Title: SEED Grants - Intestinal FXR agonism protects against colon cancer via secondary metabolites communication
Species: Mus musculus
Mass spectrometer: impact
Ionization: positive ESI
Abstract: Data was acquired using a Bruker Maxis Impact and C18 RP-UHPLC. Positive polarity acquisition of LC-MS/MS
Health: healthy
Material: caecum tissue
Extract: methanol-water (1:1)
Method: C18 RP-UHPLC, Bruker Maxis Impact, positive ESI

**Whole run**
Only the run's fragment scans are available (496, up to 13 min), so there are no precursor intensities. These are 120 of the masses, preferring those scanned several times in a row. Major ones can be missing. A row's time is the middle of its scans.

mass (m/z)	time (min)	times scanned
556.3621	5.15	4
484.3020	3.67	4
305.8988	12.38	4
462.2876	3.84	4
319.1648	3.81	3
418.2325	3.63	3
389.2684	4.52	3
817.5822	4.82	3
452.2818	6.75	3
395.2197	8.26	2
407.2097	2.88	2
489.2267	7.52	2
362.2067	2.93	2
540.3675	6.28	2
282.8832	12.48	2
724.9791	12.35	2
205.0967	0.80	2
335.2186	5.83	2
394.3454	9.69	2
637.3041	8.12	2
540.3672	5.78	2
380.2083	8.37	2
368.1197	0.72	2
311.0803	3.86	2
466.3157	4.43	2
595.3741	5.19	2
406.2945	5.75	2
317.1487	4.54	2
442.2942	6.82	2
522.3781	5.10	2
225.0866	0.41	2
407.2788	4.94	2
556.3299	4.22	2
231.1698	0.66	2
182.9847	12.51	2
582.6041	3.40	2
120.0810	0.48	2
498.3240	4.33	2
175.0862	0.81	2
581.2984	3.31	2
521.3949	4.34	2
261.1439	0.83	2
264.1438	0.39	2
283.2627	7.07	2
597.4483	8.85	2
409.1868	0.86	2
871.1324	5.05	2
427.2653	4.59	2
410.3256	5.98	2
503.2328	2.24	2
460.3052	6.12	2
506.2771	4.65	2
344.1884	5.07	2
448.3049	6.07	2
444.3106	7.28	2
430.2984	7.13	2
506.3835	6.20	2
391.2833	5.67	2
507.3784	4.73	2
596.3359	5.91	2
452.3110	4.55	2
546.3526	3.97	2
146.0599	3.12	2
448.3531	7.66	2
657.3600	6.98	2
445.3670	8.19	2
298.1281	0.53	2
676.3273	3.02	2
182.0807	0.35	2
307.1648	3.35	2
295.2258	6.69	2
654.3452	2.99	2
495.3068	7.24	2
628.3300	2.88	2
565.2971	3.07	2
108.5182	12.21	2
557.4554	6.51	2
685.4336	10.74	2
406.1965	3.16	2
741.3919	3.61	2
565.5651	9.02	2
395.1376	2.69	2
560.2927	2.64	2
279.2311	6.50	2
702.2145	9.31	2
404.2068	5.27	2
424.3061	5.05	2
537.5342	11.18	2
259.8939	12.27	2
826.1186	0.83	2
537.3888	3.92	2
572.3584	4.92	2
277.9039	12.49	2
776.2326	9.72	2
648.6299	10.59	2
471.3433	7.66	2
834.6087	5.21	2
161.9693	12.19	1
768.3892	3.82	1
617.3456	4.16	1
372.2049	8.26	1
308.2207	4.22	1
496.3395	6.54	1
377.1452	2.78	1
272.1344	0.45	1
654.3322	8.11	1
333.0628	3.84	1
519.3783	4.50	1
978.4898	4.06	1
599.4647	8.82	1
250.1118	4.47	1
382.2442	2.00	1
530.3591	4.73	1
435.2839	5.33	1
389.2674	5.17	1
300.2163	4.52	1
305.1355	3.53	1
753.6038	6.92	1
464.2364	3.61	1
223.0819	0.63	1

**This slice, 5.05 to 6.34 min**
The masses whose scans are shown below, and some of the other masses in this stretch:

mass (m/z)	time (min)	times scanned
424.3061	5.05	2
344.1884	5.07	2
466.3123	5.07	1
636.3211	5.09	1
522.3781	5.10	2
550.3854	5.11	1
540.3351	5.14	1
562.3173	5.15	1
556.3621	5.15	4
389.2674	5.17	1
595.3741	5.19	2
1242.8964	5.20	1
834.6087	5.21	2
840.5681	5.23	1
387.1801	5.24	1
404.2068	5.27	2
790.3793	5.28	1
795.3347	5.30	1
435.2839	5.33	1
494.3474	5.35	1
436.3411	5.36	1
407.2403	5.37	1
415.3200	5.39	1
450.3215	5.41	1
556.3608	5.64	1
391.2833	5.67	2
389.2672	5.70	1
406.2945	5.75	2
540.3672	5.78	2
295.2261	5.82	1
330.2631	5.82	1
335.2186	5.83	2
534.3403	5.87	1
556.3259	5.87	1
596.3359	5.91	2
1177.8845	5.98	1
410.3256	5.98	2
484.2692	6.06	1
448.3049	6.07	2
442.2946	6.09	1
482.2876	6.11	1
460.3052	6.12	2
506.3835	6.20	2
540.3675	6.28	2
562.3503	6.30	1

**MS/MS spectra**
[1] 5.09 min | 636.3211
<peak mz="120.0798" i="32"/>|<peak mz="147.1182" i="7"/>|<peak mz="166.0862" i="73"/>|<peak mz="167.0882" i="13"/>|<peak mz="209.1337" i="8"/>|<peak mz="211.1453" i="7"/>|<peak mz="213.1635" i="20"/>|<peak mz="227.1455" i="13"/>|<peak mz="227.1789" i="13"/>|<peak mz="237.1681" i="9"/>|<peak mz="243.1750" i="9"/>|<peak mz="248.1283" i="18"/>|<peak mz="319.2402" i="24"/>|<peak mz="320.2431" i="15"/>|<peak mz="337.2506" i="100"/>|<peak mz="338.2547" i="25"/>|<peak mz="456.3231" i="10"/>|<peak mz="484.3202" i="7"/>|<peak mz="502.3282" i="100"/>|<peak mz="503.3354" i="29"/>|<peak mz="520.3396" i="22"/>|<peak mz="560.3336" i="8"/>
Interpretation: C33H50NO9S+; most likely C33H49NO9S as [M+H]+. No structure assigned. Class: Steroids and steroid derivatives.
Ranked candidates for C33H49NO9S [M+H]+:
CC(CCC(=O)NC(Cc1ccccc1)C(=O)O)C1CCC2C3C(O)CC4CC(OS(=O)(=O)O)CCC4(C)C3CC(O)C12C (in silico) 0.16
CC(CCC(=O)NC(Cc1ccccc1)C(=O)O)C1CCC2C3C(O)CC4CC(O)CCC4(C)C3CC(OS(=O)(=O)O)C12C (in silico) 0.06
other 0.78
Peak assignments:
120.0798: C8H10N+
166.0862: C9H12NO2+
213.1635: C16H21+
227.1455: C13H23OS+
227.1789: C17H23+
243.1750: C17H23O+
248.1283: C14H18NO3+
319.2402: C24H31+
320.2431: C16H34NO5+
337.2506: C24H33O+
502.3282: C30H46O6+•
503.3354: C30H47O6+
520.3396: C30H48O7+•

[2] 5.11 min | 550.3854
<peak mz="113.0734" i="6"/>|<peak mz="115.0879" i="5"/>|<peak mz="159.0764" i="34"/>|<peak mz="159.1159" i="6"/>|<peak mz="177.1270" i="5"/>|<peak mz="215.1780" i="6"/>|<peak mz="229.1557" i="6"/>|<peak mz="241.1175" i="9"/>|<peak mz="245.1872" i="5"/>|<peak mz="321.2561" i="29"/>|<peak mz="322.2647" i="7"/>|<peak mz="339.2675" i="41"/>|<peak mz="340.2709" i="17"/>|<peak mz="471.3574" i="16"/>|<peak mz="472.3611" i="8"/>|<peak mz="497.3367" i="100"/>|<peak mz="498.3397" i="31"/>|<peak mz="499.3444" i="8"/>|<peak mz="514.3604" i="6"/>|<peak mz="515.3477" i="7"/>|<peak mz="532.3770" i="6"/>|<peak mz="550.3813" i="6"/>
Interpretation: Putatively Citrulline-DCA (C30H51N3O6, [M+H]+): CC(CCC(=O)NC(CCCNC(N)=O)C(=O)O)C1CCC2C3CCC4CC(O)CCC4(C)C3CC(O)C12C Could also be Citrulline-UDCA (CC(CCC(=O)NC(CCCNC(N)=O)C(=O)O)C1CCC2C3C(O)CC4CC(O)CCC4(C)C3CCC12C).
Peak assignments:
159.0764: C6H11N2O3+
215.1780: C16H23+
241.1175: C11H17N2O4+
339.2675: C24H35O+
471.3574: C29H47N2O3+ (CH5NO3 lost)
497.3367: C30H45N2O4+ (2 H2O + NH3 lost)
515.3477: C30H47N2O5+ (H2O + NH3 lost)
550.3813: C30H52N3O6+ (precursor)

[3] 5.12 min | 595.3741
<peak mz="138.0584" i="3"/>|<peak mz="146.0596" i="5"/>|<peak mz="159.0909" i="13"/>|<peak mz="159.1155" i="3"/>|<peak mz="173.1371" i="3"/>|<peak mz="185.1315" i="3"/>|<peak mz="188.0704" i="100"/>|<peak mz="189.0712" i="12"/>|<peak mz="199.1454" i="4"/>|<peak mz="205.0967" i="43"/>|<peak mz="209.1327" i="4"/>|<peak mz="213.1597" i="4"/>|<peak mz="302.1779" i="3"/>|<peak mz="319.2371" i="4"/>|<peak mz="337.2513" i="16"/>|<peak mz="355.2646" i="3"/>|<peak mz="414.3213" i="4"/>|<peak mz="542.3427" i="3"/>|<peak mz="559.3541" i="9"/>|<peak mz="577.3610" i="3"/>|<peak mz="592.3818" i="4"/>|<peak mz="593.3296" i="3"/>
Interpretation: C35H51N2O6+; most likely C35H50N2O6 as [M+H]+. No structure assigned. Class: Steroids and steroid derivatives.
Peak assignments:
146.0596: C9H8NO+
159.0909: C10H11N2+
188.0704: C11H10NO2+
205.0967: C11H13N2O2+
213.1597: C11H21N2O2+
337.2513: C24H33O+
559.3541: C35H47N2O4+ (2 H2O lost)

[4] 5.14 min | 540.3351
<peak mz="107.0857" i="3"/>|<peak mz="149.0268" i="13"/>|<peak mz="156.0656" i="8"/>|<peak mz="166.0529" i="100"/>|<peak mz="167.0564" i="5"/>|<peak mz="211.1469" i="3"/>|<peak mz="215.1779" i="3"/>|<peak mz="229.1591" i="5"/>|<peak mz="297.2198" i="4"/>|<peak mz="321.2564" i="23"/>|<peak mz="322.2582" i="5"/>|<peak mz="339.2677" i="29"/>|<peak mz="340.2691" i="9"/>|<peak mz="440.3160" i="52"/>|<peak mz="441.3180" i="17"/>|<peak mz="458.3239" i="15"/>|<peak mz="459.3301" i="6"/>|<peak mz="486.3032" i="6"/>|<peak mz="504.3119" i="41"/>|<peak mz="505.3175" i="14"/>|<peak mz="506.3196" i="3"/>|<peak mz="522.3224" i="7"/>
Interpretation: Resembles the [M+H]+ spectrum of Met-DCA (CSCCC(NC(=O)CCC(C)C1CCC2C3CCC4CC(O)CCC4(C)C3CC(O)C12C)C(=O)O, m/z 524.3404); the precursor differs by +O. Ion C29H50NO6S+, neutral C29H49NO6S. Treat the relationship as a lead only.
Peak assignments:
107.0857: C8H11+
149.0268: C5H9O3S+
166.0529: C5H12NO3S+
211.1469: C16H19+
229.1591: C16H21O+
297.2198: C21H29O+
339.2677: C24H35O+
440.3160: C28H42NO3+
504.3119: C29H46NO4S+ (2 H2O lost)

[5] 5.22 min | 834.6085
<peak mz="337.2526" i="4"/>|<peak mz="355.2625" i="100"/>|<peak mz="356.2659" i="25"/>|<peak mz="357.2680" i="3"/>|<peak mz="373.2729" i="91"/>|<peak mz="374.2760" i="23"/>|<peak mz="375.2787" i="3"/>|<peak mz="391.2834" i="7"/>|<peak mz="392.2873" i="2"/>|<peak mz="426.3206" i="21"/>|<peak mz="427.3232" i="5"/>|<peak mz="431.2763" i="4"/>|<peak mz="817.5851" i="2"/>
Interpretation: Ion formula C48H84NO10+; adduct and structure open. Class: Steroids and steroid derivatives.
Peak assignments:
337.2526: C24H33O+
355.2625: C24H35O2+
373.2729: C24H37O3+
391.2834: C24H39O4+
426.3206: C24H44NO5+

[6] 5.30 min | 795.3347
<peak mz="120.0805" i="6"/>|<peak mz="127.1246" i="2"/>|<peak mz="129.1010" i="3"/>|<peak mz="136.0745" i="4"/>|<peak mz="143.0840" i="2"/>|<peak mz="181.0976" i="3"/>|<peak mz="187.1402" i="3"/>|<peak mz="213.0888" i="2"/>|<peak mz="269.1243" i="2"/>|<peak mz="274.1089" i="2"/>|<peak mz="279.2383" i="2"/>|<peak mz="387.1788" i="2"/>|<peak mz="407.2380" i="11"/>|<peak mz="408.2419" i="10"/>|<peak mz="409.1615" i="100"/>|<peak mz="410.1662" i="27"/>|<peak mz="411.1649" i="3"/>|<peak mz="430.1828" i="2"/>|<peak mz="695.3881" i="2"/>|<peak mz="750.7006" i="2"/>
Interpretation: C44H52NaO12+; most likely C22H26O6 as [2M+Na]+. No structure assigned. Another ion of the same compound would help confirm this.
Peak assignments:
408.2419: C28H33NaO+•
409.1615: C22H26NaO6+

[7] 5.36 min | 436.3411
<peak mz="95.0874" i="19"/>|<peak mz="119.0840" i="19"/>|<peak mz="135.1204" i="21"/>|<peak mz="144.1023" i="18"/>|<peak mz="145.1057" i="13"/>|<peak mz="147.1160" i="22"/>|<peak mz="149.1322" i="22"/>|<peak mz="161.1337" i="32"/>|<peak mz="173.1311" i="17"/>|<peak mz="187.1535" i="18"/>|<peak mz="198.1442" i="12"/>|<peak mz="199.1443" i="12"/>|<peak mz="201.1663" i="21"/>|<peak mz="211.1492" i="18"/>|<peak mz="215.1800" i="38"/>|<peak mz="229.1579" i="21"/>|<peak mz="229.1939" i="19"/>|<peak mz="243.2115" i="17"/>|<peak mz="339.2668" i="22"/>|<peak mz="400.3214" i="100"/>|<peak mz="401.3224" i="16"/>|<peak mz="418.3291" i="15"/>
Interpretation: C26H46NO4+; most likely C26H45NO4 as [M+H]+. No structure assigned. Class: Steroids and steroid derivatives.
Ranked candidates for C26H45NO4 [M+H]+:
CC(CCC(=O)OCCN)C1CCC2C3CCC4CC(O)CCC4(C)C3CC(O)C12C (in silico) 0.21
other 0.79
Peak assignments:
144.1023: C7H14NO2+
147.1160: C11H15+
149.1322: C11H17+
215.1800: C16H23+
229.1579: C16H21O+
229.1939: C17H25+
243.2115: C18H27+
339.2668: C24H35O+
400.3214: C26H42NO2+ (2 H2O lost)
418.3291: C26H44NO3+ (H2O lost)

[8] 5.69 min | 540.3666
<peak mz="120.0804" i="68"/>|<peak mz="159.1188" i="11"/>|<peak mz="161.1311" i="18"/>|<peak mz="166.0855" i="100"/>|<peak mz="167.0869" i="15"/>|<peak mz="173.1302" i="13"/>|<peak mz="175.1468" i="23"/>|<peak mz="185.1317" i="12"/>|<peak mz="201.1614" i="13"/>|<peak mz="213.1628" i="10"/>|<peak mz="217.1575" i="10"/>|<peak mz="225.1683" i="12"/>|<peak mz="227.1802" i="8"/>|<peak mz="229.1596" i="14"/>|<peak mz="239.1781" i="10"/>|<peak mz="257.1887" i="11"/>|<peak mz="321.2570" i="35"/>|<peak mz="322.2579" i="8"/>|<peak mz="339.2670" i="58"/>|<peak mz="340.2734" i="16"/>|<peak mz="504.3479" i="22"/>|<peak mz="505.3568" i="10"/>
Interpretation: Likely Phe-DCA, CC(CCC(=O)NC(Cc1ccccc1)C(=O)O)C1CCC2C3CCC4CC(O)CCC4(C)C3CC(O)C12C (C33H49NO5, [M+H]+).
Ranked candidates for C33H49NO5 [M+H]+:
Phe-DCA, CC(CCC(=O)NC(Cc1ccccc1)C(=O)O)C1CCC2C3CCC4CC(O)CCC4(C)C3CC(O)C12C 0.71
Phenylalanine conjugated chenodeoxycholic acid, CC(CCC(=O)NC(Cc1ccccc1)C(=O)O)C1CCC2C3C(O)CC4CC(O)CCC4(C)C3CCC12C 0.04
other 0.25
Peak assignments:
120.0804: C8H10N+ phenylalanine immonium
166.0855: C9H12NO2+
185.1317: C14H17+
213.1628: C16H21+
217.1575: C15H21O+
227.1802: C17H23+
229.1596: C16H21O+
239.1781: C18H23+
257.1887: C18H25O+
321.2570: C24H33+
339.2670: C24H35O+
504.3479: C33H46NO3+ (2 H2O lost)

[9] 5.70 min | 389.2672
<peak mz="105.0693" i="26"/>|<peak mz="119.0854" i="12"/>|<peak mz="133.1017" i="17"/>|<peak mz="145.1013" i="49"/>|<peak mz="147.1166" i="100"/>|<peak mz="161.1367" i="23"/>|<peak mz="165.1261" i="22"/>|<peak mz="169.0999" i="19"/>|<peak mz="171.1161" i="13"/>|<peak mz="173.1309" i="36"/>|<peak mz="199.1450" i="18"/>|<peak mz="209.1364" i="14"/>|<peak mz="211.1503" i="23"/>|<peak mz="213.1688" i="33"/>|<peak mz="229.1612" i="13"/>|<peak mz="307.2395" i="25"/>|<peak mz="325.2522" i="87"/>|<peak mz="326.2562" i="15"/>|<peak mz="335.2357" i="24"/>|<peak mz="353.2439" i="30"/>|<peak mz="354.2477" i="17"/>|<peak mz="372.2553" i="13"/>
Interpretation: Ion formula C24H37O4+; adduct and structure open. A better scan would help confirm this.

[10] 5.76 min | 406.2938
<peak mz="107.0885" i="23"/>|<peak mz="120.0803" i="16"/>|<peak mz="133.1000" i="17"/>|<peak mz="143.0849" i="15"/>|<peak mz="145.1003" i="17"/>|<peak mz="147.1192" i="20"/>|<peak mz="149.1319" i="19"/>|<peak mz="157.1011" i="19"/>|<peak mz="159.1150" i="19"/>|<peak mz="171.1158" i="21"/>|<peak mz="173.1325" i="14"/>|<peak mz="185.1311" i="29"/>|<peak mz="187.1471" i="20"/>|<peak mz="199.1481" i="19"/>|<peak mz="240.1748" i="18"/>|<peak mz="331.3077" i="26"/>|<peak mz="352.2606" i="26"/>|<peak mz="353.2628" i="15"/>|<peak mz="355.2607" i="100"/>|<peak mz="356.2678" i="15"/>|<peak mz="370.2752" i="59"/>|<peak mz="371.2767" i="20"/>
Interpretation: Ion formula probably C24H40NO4+.

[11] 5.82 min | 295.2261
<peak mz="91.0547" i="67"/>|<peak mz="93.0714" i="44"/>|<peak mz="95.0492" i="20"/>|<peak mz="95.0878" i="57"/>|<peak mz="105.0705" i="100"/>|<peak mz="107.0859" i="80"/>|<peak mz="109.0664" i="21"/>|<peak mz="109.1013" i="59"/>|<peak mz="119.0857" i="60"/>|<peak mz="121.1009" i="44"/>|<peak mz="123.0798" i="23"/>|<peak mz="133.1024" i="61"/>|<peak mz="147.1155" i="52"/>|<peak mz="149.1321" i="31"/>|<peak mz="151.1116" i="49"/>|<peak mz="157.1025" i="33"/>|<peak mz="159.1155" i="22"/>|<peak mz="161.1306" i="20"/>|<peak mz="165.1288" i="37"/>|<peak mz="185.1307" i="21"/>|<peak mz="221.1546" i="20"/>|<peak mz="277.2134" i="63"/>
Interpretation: C18H31O3+; most likely C18H30O3 as [M+H]+. No structure assigned.

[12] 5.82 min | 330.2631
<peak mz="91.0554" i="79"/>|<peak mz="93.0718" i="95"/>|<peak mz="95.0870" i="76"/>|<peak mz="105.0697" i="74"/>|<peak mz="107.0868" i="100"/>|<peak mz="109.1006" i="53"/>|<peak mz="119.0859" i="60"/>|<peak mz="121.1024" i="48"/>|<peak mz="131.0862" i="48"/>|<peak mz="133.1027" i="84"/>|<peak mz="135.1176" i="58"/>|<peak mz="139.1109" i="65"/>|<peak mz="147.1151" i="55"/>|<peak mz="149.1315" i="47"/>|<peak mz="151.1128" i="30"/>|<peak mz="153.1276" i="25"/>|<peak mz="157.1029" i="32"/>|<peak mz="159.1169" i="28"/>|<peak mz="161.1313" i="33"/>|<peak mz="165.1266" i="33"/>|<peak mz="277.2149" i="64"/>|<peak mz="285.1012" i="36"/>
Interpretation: Ion formula C18H36NO4+; adduct and structure open. A better scan would help confirm this.

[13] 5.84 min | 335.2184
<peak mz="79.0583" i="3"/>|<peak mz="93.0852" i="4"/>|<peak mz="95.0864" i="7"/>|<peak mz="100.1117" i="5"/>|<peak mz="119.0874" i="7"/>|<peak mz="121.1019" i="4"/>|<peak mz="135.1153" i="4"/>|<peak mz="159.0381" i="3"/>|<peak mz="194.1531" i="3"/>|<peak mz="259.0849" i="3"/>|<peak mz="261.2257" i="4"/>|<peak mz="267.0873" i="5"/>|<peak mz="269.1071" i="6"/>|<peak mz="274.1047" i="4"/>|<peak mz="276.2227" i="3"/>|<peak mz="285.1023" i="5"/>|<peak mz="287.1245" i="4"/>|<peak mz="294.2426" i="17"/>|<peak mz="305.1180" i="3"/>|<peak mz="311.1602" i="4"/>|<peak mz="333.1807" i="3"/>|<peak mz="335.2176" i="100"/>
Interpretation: Ion formula C18H32NaO4+; adduct and structure open. Another ion of the same compound would help confirm this.

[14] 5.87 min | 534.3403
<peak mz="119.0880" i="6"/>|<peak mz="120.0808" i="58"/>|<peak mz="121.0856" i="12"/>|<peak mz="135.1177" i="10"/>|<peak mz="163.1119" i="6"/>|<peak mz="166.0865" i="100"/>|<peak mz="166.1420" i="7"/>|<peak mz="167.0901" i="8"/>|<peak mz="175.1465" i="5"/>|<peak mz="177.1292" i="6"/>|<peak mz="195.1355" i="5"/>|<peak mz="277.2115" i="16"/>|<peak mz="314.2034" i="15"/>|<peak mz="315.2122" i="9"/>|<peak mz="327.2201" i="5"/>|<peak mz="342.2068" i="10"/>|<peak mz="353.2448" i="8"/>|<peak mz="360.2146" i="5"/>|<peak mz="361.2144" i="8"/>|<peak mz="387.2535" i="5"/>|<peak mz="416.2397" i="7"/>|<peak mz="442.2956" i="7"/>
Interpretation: By mass alone: 163.1119 C11H15O+, 120.0808 C8H10N+.

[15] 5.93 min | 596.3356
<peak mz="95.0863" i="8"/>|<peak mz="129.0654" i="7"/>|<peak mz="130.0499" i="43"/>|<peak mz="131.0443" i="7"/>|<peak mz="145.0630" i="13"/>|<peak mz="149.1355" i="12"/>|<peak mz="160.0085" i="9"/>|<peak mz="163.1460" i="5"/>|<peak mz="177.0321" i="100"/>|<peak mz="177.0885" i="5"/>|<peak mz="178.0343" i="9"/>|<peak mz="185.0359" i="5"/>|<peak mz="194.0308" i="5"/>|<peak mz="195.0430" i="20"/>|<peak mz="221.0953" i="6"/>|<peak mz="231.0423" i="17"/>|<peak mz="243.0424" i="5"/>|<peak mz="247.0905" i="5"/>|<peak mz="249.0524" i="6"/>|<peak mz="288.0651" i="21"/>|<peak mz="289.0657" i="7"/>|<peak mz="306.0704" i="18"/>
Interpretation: C30H50N3O7S+; most likely C30H49N3O7S as [M+H]+. No structure assigned.
Ranked candidates for C30H49N3O7S [M+H]+:
CC(C)=CCCC(C)=CCCC(C)=CCCC(C)=CCS(=O)CC(NC(=O)CCC(N)C(=O)O)C(=O)NCC(=O)O (in silico) 0.21
other 0.79
Peak assignments:
95.0863: C7H11+
129.0654: C5H9N2O2+
130.0499: C5H8NO3+
131.0443: C4H7N2O3+
145.0630: C8H7N3+•
177.0321: C5H9N2O3S+
247.0905: C13H15N2OS+

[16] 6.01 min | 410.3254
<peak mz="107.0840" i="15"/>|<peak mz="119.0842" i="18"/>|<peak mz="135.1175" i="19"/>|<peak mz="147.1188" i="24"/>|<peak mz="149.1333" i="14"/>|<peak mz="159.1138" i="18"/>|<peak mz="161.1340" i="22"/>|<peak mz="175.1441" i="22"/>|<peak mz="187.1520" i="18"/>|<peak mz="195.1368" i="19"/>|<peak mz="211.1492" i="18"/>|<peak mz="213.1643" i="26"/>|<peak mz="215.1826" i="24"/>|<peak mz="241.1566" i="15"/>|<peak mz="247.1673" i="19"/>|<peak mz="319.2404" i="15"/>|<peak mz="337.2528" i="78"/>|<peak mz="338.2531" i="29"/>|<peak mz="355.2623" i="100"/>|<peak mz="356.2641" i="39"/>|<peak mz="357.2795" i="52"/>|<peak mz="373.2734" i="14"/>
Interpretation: Ion formula C24H44NO4+; adduct and structure open. A better scan would help confirm this. Some main peaks are unassigned, so the spectrum may be mixed.

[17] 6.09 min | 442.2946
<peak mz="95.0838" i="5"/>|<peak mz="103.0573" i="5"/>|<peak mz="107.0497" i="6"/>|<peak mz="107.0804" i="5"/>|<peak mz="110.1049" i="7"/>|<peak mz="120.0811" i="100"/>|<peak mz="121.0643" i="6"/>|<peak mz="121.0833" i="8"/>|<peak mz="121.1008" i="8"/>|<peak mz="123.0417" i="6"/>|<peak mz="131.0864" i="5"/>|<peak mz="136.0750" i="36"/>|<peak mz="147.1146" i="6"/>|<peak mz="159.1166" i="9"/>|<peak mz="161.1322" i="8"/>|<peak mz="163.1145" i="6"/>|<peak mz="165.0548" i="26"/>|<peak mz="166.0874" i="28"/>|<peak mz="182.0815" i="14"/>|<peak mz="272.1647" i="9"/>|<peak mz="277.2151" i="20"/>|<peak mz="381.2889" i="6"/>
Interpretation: C27H40NO4+; most likely C27H39NO4 as [M+H]+. No structure assigned. Class: Carboxylic acids and derivatives.
Peak assignments:
107.0497: C7H7O+
120.0811: C8H10N+
121.0643: C8H9O+
121.1008: C9H13+
136.0750: C8H10NO+
159.1166: C12H15+
161.1322: C12H17+
165.0548: C9H9O3+
182.0815: C9H12NO3+
272.1647: C17H22NO2+
277.2151: C18H29O2+

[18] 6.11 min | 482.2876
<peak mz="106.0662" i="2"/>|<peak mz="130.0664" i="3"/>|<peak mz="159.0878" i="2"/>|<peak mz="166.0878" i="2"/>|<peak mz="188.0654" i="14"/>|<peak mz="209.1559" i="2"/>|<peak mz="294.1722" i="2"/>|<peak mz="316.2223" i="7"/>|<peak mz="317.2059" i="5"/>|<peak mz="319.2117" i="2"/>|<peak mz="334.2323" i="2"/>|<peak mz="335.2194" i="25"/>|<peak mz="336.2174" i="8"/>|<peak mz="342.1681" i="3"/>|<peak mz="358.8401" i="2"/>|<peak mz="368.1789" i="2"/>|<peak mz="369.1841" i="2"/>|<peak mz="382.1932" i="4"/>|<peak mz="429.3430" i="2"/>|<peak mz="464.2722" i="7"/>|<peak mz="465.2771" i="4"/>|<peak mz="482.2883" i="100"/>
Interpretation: C27H41NNaO5+; most likely C27H41NO5 as [M+Na]+. No structure assigned. Class: Carboxylic acids and derivatives. Another ion of the same compound would help confirm this.
Peak assignments:
335.2194: C18H32NaO4+
336.2174: C19H30NO4+
482.2883: C27H41NNaO5+ (precursor)

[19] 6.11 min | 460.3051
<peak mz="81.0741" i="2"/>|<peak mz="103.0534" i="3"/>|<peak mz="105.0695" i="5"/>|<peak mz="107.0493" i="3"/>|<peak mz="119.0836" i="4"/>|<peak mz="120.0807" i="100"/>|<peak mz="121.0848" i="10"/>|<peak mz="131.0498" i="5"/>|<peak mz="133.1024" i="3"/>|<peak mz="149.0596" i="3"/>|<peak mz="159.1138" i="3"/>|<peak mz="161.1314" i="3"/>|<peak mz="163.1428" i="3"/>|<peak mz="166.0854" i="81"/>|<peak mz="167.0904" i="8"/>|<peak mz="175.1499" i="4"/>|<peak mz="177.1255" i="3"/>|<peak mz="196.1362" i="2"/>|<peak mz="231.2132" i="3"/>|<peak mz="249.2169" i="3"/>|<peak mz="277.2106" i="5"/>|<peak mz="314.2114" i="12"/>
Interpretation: Comes out with scan 18, and the two masses fit one molecule, C27H41NO5, as [M+Na]+ there and [M+H]+ here. The ion is then C27H42NO5+.
Peak assignments:
105.0695: C8H9+
120.0807: C8H10N+
131.0498: C9H7O+
166.0854: C9H12NO2+
314.2114: C20H28NO2+

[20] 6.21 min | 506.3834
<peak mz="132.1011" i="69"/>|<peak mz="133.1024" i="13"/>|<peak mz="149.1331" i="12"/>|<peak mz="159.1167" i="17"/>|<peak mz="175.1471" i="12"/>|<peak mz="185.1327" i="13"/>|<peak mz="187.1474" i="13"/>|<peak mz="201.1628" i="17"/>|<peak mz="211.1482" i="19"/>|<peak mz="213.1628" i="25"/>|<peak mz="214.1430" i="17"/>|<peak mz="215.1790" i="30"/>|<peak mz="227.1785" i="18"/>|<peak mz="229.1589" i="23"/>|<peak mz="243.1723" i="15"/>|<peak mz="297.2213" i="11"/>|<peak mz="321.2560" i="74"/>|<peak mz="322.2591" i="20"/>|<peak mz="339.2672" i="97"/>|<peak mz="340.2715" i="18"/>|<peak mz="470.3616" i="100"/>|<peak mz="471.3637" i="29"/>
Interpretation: Likely leucinodeoxycholic acid, CC(C)CC(NC(=O)CCC(C)C1CCC2C3CCC4CC(O)CCC4(C)C3CC(O)C12C)C(=O)O or a close isomer (C30H51NO5, [M+H]+). Class: Steroids and steroid derivatives.
Peak assignments:
132.1011: C6H14NO2+
149.1331: C11H17+
159.1167: C12H15+
175.1471: C13H19+
185.1327: C14H17+
187.1474: C14H19+
201.1628: C15H21+
211.1482: C16H19+
213.1628: C16H21+
214.1430: C11H20NO3+
215.1790: C16H23+
227.1785: C17H23+
229.1589: C16H21O+
470.3616: C30H48NO3+ (2 H2O lost)

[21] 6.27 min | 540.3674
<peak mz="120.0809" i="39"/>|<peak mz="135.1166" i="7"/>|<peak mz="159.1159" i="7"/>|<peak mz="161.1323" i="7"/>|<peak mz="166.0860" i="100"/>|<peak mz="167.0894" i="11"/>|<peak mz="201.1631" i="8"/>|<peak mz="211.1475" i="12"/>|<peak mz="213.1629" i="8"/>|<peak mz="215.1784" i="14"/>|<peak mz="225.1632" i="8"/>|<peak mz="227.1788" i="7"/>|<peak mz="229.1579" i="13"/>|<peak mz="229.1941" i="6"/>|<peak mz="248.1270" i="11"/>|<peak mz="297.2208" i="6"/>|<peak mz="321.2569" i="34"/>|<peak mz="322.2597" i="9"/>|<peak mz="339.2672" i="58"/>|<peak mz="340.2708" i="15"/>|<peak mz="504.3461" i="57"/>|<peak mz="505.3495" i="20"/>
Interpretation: Likely Phe-DCA, CC(CCC(=O)NC(Cc1ccccc1)C(=O)O)C1CCC2C3CCC4CC(O)CCC4(C)C3CC(O)C12C (C33H49NO5, [M+H]+). Class: Steroids and steroid derivatives.
Ranked candidates for C33H49NO5 [M+H]+:
Phe-DCA, CC(CCC(=O)NC(Cc1ccccc1)C(=O)O)C1CCC2C3CCC4CC(O)CCC4(C)C3CC(O)C12C 0.73
Phenylalanine conjugated chenodeoxycholic acid, CC(CCC(=O)NC(Cc1ccccc1)C(=O)O)C1CCC2C3C(O)CC4CC(O)CCC4(C)C3CCC12C 0.04
other 0.23
Peak assignments:
120.0809: C8H10N+ phenylalanine immonium
135.1166: C10H15+
159.1159: C12H15+
161.1323: C12H17+
166.0860: C9H12NO2+
201.1631: C15H21+
211.1475: C16H19+
213.1629: C16H21+
215.1784: C16H23+
225.1632: C17H21+
227.1788: C17H23+
229.1579: C16H21O+
229.1941: C17H25+
248.1270: C14H18NO3+
297.2208: C21H29O+
321.2569: C24H33+
339.2672: C24H35O+
504.3461: C33H46NO3+ (2 H2O lost)

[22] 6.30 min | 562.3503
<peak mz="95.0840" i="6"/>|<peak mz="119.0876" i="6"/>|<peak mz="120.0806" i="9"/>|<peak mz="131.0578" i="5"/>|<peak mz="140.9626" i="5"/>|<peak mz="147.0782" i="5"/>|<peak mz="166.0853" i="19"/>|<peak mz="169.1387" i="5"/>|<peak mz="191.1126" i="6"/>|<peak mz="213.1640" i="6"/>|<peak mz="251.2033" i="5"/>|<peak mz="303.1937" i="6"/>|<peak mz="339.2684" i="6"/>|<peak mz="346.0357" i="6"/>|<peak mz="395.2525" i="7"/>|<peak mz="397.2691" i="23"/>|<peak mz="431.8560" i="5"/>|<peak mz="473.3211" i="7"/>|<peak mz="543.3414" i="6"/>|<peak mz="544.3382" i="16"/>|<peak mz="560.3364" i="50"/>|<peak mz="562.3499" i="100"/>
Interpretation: Elutes with scan 21, and the two masses fit one molecule, C33H49NO5, as [M+H]+ there and [M+Na]+ here. So this ion is probably C33H49NNaO5+.

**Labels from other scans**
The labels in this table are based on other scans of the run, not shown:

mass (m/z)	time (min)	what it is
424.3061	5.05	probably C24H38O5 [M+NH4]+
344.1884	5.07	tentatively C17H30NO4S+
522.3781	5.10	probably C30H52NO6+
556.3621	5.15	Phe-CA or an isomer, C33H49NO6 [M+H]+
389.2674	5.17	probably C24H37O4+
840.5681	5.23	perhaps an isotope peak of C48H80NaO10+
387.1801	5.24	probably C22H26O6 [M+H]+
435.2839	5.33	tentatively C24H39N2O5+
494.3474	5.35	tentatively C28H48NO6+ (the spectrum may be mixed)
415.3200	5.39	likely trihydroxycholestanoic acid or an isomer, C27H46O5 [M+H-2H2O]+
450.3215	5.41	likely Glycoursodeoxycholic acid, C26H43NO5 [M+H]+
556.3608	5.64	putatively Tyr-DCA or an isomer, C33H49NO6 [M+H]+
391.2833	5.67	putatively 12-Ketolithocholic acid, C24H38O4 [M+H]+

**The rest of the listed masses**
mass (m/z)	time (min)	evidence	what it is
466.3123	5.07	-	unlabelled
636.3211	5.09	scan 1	probably C33H49NO9S [M+H]+
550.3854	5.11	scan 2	putatively Citrulline-DCA or an isomer, C30H51N3O6 [M+H]+
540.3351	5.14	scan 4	probably C29H49NO6S [M+H]+
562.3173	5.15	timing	probably [M+Na]+ of the molecule that gives 540.3351 (C29H49NO6S)
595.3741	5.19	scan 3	probably C35H50N2O6 [M+H]+
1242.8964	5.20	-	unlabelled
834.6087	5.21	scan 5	C48H84NO10+
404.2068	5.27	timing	probably [M+NH4]+ of the molecule that gives 387.1801 (C22H26O6)
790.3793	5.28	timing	probably [2M+NH4]+ of the molecule that gives 387.1801 (C22H26O6)
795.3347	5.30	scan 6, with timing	probably [2M+Na]+ of the molecule that gives 387.1801 (C22H26O6)
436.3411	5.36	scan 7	probably C26H45NO4 [M+H]+
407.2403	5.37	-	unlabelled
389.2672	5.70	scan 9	probably C24H37O4+
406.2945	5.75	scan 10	tentatively C24H40NO4+
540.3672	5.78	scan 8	likely Phe-DCA, C33H49NO5 [M+H]+
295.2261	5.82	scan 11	probably C18H30O3 [M+H]+
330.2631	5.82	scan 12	probably C18H36NO4+
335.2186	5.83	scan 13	probably C18H32NaO4+
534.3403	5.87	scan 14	unlabelled
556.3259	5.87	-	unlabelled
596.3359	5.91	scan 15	probably C30H49N3O7S [M+H]+
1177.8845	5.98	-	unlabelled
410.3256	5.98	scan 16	probably C24H44NO4+ (the spectrum may be mixed)
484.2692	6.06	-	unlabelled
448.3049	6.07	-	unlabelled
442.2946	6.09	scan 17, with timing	probably [M+H-H2O]+ of the molecule that gives 460.3052 (C27H41NO5)
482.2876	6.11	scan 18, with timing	probably [M+Na]+ of the molecule that gives 460.3052 (C27H41NO5)
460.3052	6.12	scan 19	probably C27H41NO5 [M+H]+
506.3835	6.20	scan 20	likely leucinodeoxycholic acid or an isomer, C30H51NO5 [M+H]+
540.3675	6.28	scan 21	likely Phe-DCA, C33H49NO5 [M+H]+
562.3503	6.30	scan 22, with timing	probably [M+Na]+ of the molecule that gives 540.3675 (likely Phe-DCA)

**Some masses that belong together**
- At 5.14 min, 2 masses probably come from one molecule, C29H49NO6S: 540.3351 [M+H]+ and 562.3173 [M+Na]+.
- At 5.24 min, 4 masses probably come from one molecule, C22H26O6: 387.1801 [M+H]+, 404.2068 [M+NH4]+, 795.3347 [2M+Na]+ and 790.3793 [2M+NH4]+.
- At 6.12 min, 3 masses probably come from one molecule, C27H41NO5: 460.3052 [M+H]+, 482.2876 [M+Na]+ and 442.2946 [M+H-H2O]+.
- At 6.28 min, 2 masses probably come from one molecule, likely Phe-DCA (C33H49NO5): 540.3675 [M+H]+ and 562.3503 [M+Na]+.